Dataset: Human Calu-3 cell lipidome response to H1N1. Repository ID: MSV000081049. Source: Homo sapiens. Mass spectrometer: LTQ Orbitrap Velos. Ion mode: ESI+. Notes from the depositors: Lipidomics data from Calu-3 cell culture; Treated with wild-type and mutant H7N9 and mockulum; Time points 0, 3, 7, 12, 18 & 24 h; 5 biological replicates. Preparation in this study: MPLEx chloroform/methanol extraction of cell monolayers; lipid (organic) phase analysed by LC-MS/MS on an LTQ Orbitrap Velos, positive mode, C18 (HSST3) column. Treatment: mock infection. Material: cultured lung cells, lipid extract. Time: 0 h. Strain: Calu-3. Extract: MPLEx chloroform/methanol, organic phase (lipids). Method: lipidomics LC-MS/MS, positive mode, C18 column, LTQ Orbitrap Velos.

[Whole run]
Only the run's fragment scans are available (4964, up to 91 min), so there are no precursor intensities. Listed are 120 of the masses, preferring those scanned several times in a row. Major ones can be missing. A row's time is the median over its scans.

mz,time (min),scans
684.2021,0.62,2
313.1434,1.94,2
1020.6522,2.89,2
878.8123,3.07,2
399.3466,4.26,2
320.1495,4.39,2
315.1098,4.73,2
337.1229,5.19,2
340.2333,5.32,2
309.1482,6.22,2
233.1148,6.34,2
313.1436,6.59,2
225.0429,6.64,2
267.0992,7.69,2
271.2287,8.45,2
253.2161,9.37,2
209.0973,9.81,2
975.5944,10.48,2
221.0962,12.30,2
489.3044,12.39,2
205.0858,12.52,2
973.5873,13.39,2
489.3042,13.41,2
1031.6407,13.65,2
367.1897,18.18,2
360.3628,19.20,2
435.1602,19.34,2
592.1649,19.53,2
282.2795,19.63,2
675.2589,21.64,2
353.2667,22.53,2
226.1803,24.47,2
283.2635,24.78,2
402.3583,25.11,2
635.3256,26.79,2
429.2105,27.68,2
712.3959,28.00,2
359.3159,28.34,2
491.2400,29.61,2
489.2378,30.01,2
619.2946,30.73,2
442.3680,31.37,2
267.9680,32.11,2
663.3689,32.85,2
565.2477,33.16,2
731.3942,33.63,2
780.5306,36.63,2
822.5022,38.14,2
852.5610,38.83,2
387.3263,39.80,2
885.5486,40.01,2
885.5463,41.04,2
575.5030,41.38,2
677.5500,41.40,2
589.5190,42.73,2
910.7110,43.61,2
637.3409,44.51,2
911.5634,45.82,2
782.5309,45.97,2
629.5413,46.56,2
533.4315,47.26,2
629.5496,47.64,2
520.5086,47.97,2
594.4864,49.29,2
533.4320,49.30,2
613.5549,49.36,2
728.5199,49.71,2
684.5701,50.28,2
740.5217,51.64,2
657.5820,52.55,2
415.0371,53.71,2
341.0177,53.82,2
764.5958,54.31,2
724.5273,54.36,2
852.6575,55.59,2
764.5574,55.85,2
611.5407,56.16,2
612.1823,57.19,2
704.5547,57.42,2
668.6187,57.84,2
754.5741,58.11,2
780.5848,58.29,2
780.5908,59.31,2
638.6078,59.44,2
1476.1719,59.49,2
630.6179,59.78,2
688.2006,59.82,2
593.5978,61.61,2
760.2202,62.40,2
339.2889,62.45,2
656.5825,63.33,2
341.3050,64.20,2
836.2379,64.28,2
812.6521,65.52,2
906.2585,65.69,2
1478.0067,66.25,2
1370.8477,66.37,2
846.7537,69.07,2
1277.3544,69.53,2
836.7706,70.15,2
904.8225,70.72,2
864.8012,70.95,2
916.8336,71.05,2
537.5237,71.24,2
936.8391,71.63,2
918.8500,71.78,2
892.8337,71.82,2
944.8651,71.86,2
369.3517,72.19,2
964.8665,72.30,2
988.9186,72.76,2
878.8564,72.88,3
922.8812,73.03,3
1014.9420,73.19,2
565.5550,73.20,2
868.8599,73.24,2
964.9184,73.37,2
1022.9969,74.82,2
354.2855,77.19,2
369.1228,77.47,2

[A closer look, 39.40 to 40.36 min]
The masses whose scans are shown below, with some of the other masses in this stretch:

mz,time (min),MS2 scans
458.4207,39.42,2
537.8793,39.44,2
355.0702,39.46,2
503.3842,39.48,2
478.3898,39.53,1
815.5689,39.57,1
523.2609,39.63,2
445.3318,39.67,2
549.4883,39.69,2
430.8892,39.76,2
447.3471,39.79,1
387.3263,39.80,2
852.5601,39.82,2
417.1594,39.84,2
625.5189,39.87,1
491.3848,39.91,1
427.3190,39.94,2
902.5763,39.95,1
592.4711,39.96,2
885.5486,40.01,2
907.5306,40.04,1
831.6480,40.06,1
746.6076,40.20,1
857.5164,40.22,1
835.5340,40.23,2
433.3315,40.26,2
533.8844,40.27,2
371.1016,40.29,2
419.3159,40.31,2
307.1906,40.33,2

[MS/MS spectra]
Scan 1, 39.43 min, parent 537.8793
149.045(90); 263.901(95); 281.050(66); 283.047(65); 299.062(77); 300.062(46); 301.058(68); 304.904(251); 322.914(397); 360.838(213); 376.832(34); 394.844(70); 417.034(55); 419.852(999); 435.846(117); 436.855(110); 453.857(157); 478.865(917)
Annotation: Likely inorganic or metal-containing ion. Estimated probability 0.80.

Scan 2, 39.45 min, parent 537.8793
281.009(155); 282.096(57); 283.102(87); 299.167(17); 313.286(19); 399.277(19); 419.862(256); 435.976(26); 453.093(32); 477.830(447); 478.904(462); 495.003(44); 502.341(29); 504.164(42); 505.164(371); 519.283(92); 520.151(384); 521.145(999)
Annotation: Likely inorganic or metal-containing ion. A better scan would help confirm this. Estimated probability 0.78.

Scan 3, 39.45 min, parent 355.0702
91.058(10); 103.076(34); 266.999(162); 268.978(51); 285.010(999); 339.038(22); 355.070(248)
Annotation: Likely siloxane background ion. Estimated probability 0.95.

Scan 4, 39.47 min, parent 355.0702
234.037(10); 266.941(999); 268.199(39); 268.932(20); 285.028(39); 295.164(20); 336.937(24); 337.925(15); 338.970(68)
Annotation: Likely siloxane background ion. A better scan would help confirm this. Estimated probability 0.93.

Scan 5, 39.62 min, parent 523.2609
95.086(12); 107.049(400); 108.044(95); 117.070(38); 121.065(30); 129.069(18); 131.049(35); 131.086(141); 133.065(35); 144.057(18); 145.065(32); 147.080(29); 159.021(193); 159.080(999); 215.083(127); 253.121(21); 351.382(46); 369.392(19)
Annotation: Fragments with one fitting formula: 131.086 C10H11+, 108.044 C6H6NO+, 107.049 C7H7O+.

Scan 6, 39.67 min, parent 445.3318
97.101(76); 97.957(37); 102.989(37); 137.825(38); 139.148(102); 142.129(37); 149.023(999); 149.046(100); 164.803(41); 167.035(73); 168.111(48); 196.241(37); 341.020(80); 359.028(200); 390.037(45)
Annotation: Tentative composition C28H45O4+. A better scan would help confirm this. Estimated probability 0.88.
Peak assignments: 97.101 C7H13+; 139.148 C10H19+; 149.023 C8H5O3+
Chance of each structure for C28H44O4 [M+H]+: CCCCCCC=CCCOC(=O)c1ccccc1C(=O)OCCCCCCCCCC (in silico) 0.09; CC1CCC(C(C)C)C(OC(=O)C2=CCC(C(=O)OC3CC(C)CCC3C(C)C)=CC2)C1 0.03; not listed 0.88

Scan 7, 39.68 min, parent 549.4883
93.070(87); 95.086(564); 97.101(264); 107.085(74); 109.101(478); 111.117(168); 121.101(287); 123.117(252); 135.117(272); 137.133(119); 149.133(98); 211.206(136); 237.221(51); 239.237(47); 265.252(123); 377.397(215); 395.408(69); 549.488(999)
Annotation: C35H65O4+; most likely C35H66O5 as [M+H-H2O]+. No structure assigned. Estimated probability 0.90. Likely class: Glycerolipids.
Peak assignments: 93.070 C7H9+; 95.086 C7H11+; 97.101 C7H13+; 107.085 C8H11+; 109.101 C8H13+; 111.117 C8H15+; 121.101 C9H13+; 123.117 C9H15+; 135.117 C10H15+; 137.133 C10H17+; 149.133 C11H17+; 211.206 C14H27O+; 237.221 C16H29O+; 239.237 C16H31O+; 265.252 C18H33O+; 549.488 precursor

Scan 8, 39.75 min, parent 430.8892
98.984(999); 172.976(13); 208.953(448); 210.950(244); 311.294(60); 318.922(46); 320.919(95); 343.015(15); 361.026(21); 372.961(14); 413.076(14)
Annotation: Likely inorganic or metal-containing ion. Estimated probability 0.80.

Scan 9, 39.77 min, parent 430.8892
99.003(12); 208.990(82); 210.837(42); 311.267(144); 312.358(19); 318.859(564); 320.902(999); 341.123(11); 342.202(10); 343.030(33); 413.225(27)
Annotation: Likely inorganic or metal-containing ion. A better scan would help confirm this. Estimated probability 0.78.

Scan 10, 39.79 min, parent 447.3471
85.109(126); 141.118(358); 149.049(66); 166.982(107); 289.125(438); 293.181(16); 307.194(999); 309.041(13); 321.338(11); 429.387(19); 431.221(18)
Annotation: Tentative composition C28H47O4+. Some main peaks are unassigned, so the spectrum may be mixed.

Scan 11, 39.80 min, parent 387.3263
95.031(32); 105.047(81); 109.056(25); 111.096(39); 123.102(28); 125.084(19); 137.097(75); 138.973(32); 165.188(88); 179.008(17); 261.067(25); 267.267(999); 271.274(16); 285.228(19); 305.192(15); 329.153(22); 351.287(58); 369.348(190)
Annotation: Composition C26H43O2+; not identified further. A better scan would help confirm this. Estimated probability 0.97.
Peak assignments: 267.267 C18H35O+ loss of C8H8O
Chance of each structure for C26H42O2 [M+H]+: 2-phenylethenyl octadecanoate, CCCCCCCCCCCCCCCCCC(=O)OC=Cc1ccccc1 0.35; 1-Phenyl-1,3-eicosanedione, CCCCCCCCCCCCCCCCCC(=O)CC(=O)c1ccccc1 0.12; (4-ethenylphenyl) octadecanoate, C=Cc1ccc(OC(=O)CCCCCCCCCCCCCCCCC)cc1 0.06; not listed 0.47

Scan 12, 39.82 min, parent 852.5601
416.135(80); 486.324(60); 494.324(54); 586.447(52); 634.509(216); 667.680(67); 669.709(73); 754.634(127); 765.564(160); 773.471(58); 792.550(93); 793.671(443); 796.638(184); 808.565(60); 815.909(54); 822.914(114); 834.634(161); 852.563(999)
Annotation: Tentative composition C48H79NNaO10+. Another ion of the same compound would help confirm this.

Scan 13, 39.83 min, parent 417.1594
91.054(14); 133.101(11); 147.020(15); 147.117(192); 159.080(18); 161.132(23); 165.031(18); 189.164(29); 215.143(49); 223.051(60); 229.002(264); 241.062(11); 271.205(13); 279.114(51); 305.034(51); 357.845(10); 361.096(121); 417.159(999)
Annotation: [M+H]+ of C19H30O6P2; a weak lead is CC(C)(C)c1ccc(OP2OCC3(COP(O)OC3)CO2)c(C(C)(C)C)c1 or something close to it. Estimated probability 0.51.
Peak assignments: 91.054 C7H7+; 133.101 C10H13+; 147.020 C5H8O3P+; 147.117 C11H15+; 159.080 C11H11O+; 161.132 C12H17+; 189.164 C14H21+; 215.143 C15H19O+; 223.051 C11H12O3P+ loss of C8H19O3P; 229.002 C5H11O6P2+ loss of C14H20; 279.114 C15H20O3P+ loss of C4H11O3P; 305.034 C11H15O6P2+ loss of C8H16; 361.096 C15H23O6P2+ loss of C4H8; 417.159 precursor
Chance of each structure for C19H30O6P2 [M+H]+: CC(C)(C)c1ccc(OP2OCC3(COP(O)OC3)CO2)c(C(C)(C)C)c1 0.35; not listed 0.65

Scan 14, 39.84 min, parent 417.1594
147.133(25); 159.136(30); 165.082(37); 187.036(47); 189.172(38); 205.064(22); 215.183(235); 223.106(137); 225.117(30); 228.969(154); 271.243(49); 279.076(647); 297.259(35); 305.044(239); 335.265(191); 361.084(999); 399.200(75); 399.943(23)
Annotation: Tentative composition C19H31O6P2+. A better scan would help confirm this.

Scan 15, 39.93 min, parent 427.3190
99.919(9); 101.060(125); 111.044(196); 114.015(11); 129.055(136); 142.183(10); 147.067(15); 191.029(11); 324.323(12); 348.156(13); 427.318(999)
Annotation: Fragments with one fitting formula: 147.067 C7H7N4+, 129.055 C6H9O3+, 111.044 C6H7O2+, 101.060 C5H9O2+. Tentative formulas, best first: C28H43O3+ 0.09.

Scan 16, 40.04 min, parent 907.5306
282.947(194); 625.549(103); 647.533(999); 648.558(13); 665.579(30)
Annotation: C47H81NaO13P+; most likely C47H81O13P as [M+Na]+. No structure assigned. Estimated probability 0.88. Likely class: Glycerophospholipids. A better scan would help confirm this.

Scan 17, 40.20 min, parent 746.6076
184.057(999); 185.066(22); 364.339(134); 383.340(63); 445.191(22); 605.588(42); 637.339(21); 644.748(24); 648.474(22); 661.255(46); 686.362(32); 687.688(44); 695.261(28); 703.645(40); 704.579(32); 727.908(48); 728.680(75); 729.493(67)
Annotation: Tentative composition C42H85NO7P+.

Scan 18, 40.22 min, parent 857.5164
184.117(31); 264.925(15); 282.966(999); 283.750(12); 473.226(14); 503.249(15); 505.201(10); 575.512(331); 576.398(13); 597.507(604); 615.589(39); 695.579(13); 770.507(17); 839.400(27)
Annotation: Composition C43H79NaO13P+; not identified further. A better scan would help confirm this.

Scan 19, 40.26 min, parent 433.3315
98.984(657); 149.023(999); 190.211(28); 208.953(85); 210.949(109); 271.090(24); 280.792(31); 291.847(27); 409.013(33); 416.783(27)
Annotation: Tentative composition C27H45O4+. Estimated probability 0.58.
Peak assignments: 149.023 C8H5O3+
Chance of each structure for C27H44O4 [M+H]+: 2-O-decyl 1-O-nonyl benzene-1,2-dicarboxylate, CCCCCCCCCCOC(=O)c1ccccc1C(=O)OCCCCCCCCC 0.16; not listed 0.84

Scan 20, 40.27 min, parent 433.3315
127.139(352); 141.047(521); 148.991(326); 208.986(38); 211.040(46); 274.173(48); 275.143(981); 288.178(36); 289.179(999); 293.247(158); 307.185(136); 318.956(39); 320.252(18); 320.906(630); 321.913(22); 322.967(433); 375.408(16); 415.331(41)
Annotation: Tentative composition C27H45O4+. Some main peaks are unassigned, so the spectrum may be mixed.

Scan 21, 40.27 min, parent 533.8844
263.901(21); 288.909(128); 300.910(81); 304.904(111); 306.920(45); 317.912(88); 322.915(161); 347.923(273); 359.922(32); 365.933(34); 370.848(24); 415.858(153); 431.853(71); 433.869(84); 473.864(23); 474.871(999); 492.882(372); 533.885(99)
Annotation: Likely inorganic or metal-containing ion. Estimated probability 0.80.

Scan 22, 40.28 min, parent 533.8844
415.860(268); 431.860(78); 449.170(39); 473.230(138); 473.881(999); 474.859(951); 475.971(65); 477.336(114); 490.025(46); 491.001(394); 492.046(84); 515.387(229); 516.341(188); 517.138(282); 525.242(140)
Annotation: Likely inorganic or metal-containing ion. A better scan would help confirm this. Estimated probability 0.78.

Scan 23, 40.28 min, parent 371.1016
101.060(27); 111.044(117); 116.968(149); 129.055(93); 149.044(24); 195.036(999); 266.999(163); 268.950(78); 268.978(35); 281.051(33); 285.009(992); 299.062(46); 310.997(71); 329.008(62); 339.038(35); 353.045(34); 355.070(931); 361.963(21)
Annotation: Likely siloxane background ion. Estimated probability 0.95.

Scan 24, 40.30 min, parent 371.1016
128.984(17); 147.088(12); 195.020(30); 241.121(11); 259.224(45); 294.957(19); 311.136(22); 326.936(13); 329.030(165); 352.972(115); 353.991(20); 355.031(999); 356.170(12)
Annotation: Likely siloxane background ion. A better scan would help confirm this. Estimated probability 0.93.

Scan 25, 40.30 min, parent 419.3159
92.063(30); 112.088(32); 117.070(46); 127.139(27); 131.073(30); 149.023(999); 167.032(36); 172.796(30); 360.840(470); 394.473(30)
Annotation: Tentative composition C26H43O4+. Estimated probability 0.84. Likely class: Benzene and substituted derivatives. A better scan would help confirm this.
Peak assignments: 117.070 C9H9+; 149.023 C8H5O3+
Chance of each structure for C26H42O4 [M+H]+: Diisononyl phthalate, CC(C)CCCCCCOC(=O)c1ccccc1C(=O)OCCCCCCC(C)C 0.13; Octyl decyl phthalate, CCCCCCCCCCOC(=O)c1ccccc1C(=O)OCCCCCCCC 0.04; 2-O-butan-2-yl 1-O-tetradecyl benzene-1,2-dicarboxylate, CCCCCCCCCCCCCCOC(=O)c1ccccc1C(=O)OC(C)CC 0.03; 2-O-(5-methylhexyl) 1-O-undecyl benzene-1,2-dicarboxylate, CCCCCCCCCCCOC(=O)c1ccccc1C(=O)OCCCCC(C)C 0.03; not listed 0.77

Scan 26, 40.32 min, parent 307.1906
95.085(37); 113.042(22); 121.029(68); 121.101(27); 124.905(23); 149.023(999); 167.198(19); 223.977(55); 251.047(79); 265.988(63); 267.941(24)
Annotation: C18H27O4+; most likely C18H26O4 as [M+H]+. No structure assigned. Estimated probability 0.98. Likely class: Benzene and substituted derivatives.
Peak assignments: 121.029 C7H5O2+ loss of C11H22O2; 149.023 C8H5O3+ loss of C10H22O
Chance of each structure for C18H26O4 [M+H]+: Dipentyl phthalate, CCCCCOC(=O)c1ccccc1C(=O)OCCCCC 0.28; Decyl hydrogen phthalate, CCCCCCCCCCOC(=O)c1ccccc1C(=O)O 0.05; Monoisodecyl phthalate, CC(C)CCCCCCCOC(=O)c1ccccc1C(=O)O 0.04; 1-O-butyl 2-O-hexyl benzene-1,2-dicarboxylate, CCCCCCOC(=O)c1ccccc1C(=O)OCCCC 0.03; not listed 0.60

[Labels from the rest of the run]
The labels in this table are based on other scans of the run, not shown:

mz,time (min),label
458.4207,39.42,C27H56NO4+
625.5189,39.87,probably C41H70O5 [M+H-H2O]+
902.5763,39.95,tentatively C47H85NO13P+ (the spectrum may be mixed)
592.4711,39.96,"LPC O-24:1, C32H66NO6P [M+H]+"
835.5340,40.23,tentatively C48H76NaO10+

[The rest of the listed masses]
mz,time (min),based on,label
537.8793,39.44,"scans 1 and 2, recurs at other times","probably an inorganic or metal-containing ion (perhaps background, or a peak's tail)"
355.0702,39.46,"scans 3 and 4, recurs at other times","probably a siloxane background ion (perhaps background, or a peak's tail)"
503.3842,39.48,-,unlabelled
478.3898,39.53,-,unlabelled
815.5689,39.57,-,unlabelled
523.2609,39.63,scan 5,unlabelled
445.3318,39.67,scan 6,tentatively C28H45O4+
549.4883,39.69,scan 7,probably C35H66O5 [M+H-H2O]+
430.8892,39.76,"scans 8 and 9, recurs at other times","probably an inorganic or metal-containing ion (perhaps background, or a peak's tail)"
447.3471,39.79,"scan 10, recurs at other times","tentatively C28H47O4+ (the spectrum may be mixed) (perhaps background, or a peak's tail)"
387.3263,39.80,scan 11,probably C26H43O2+
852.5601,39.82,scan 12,tentatively C48H79NNaO10+
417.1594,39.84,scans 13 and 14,"tentatively CC(C)(C)c1ccc(OP2OCC3(COP(O)OC3)CO2)c(C(C)(C)C)c1 or an isomer, C19H30O6P2 [M+H]+, usually a lab contaminant"
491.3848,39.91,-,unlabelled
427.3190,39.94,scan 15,unlabelled
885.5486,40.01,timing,probably [M+H]+ of the molecule that gives 907.5306 (C47H81O13P)
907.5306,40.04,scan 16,probably C47H81O13P [M+Na]+
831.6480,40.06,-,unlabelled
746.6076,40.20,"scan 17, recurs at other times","tentatively C42H85NO7P+ (perhaps background, or a peak's tail)"
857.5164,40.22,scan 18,probably C43H79NaO13P+
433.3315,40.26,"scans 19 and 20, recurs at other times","tentatively C27H45O4+ (perhaps background, or a peak's tail)"
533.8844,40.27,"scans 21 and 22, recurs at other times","probably an inorganic or metal-containing ion (perhaps background, or a peak's tail)"
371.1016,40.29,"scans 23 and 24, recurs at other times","probably a siloxane background ion (perhaps background, or a peak's tail)"
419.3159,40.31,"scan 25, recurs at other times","tentatively C26H43O4+ (perhaps background, or a peak's tail)"
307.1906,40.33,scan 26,probably C18H26O4 [M+H]+

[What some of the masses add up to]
- At 40.04 min, 2 masses probably come from one molecule, C47H81O13P: 907.5306 [M+Na]+ and 885.5486 [M+H]+.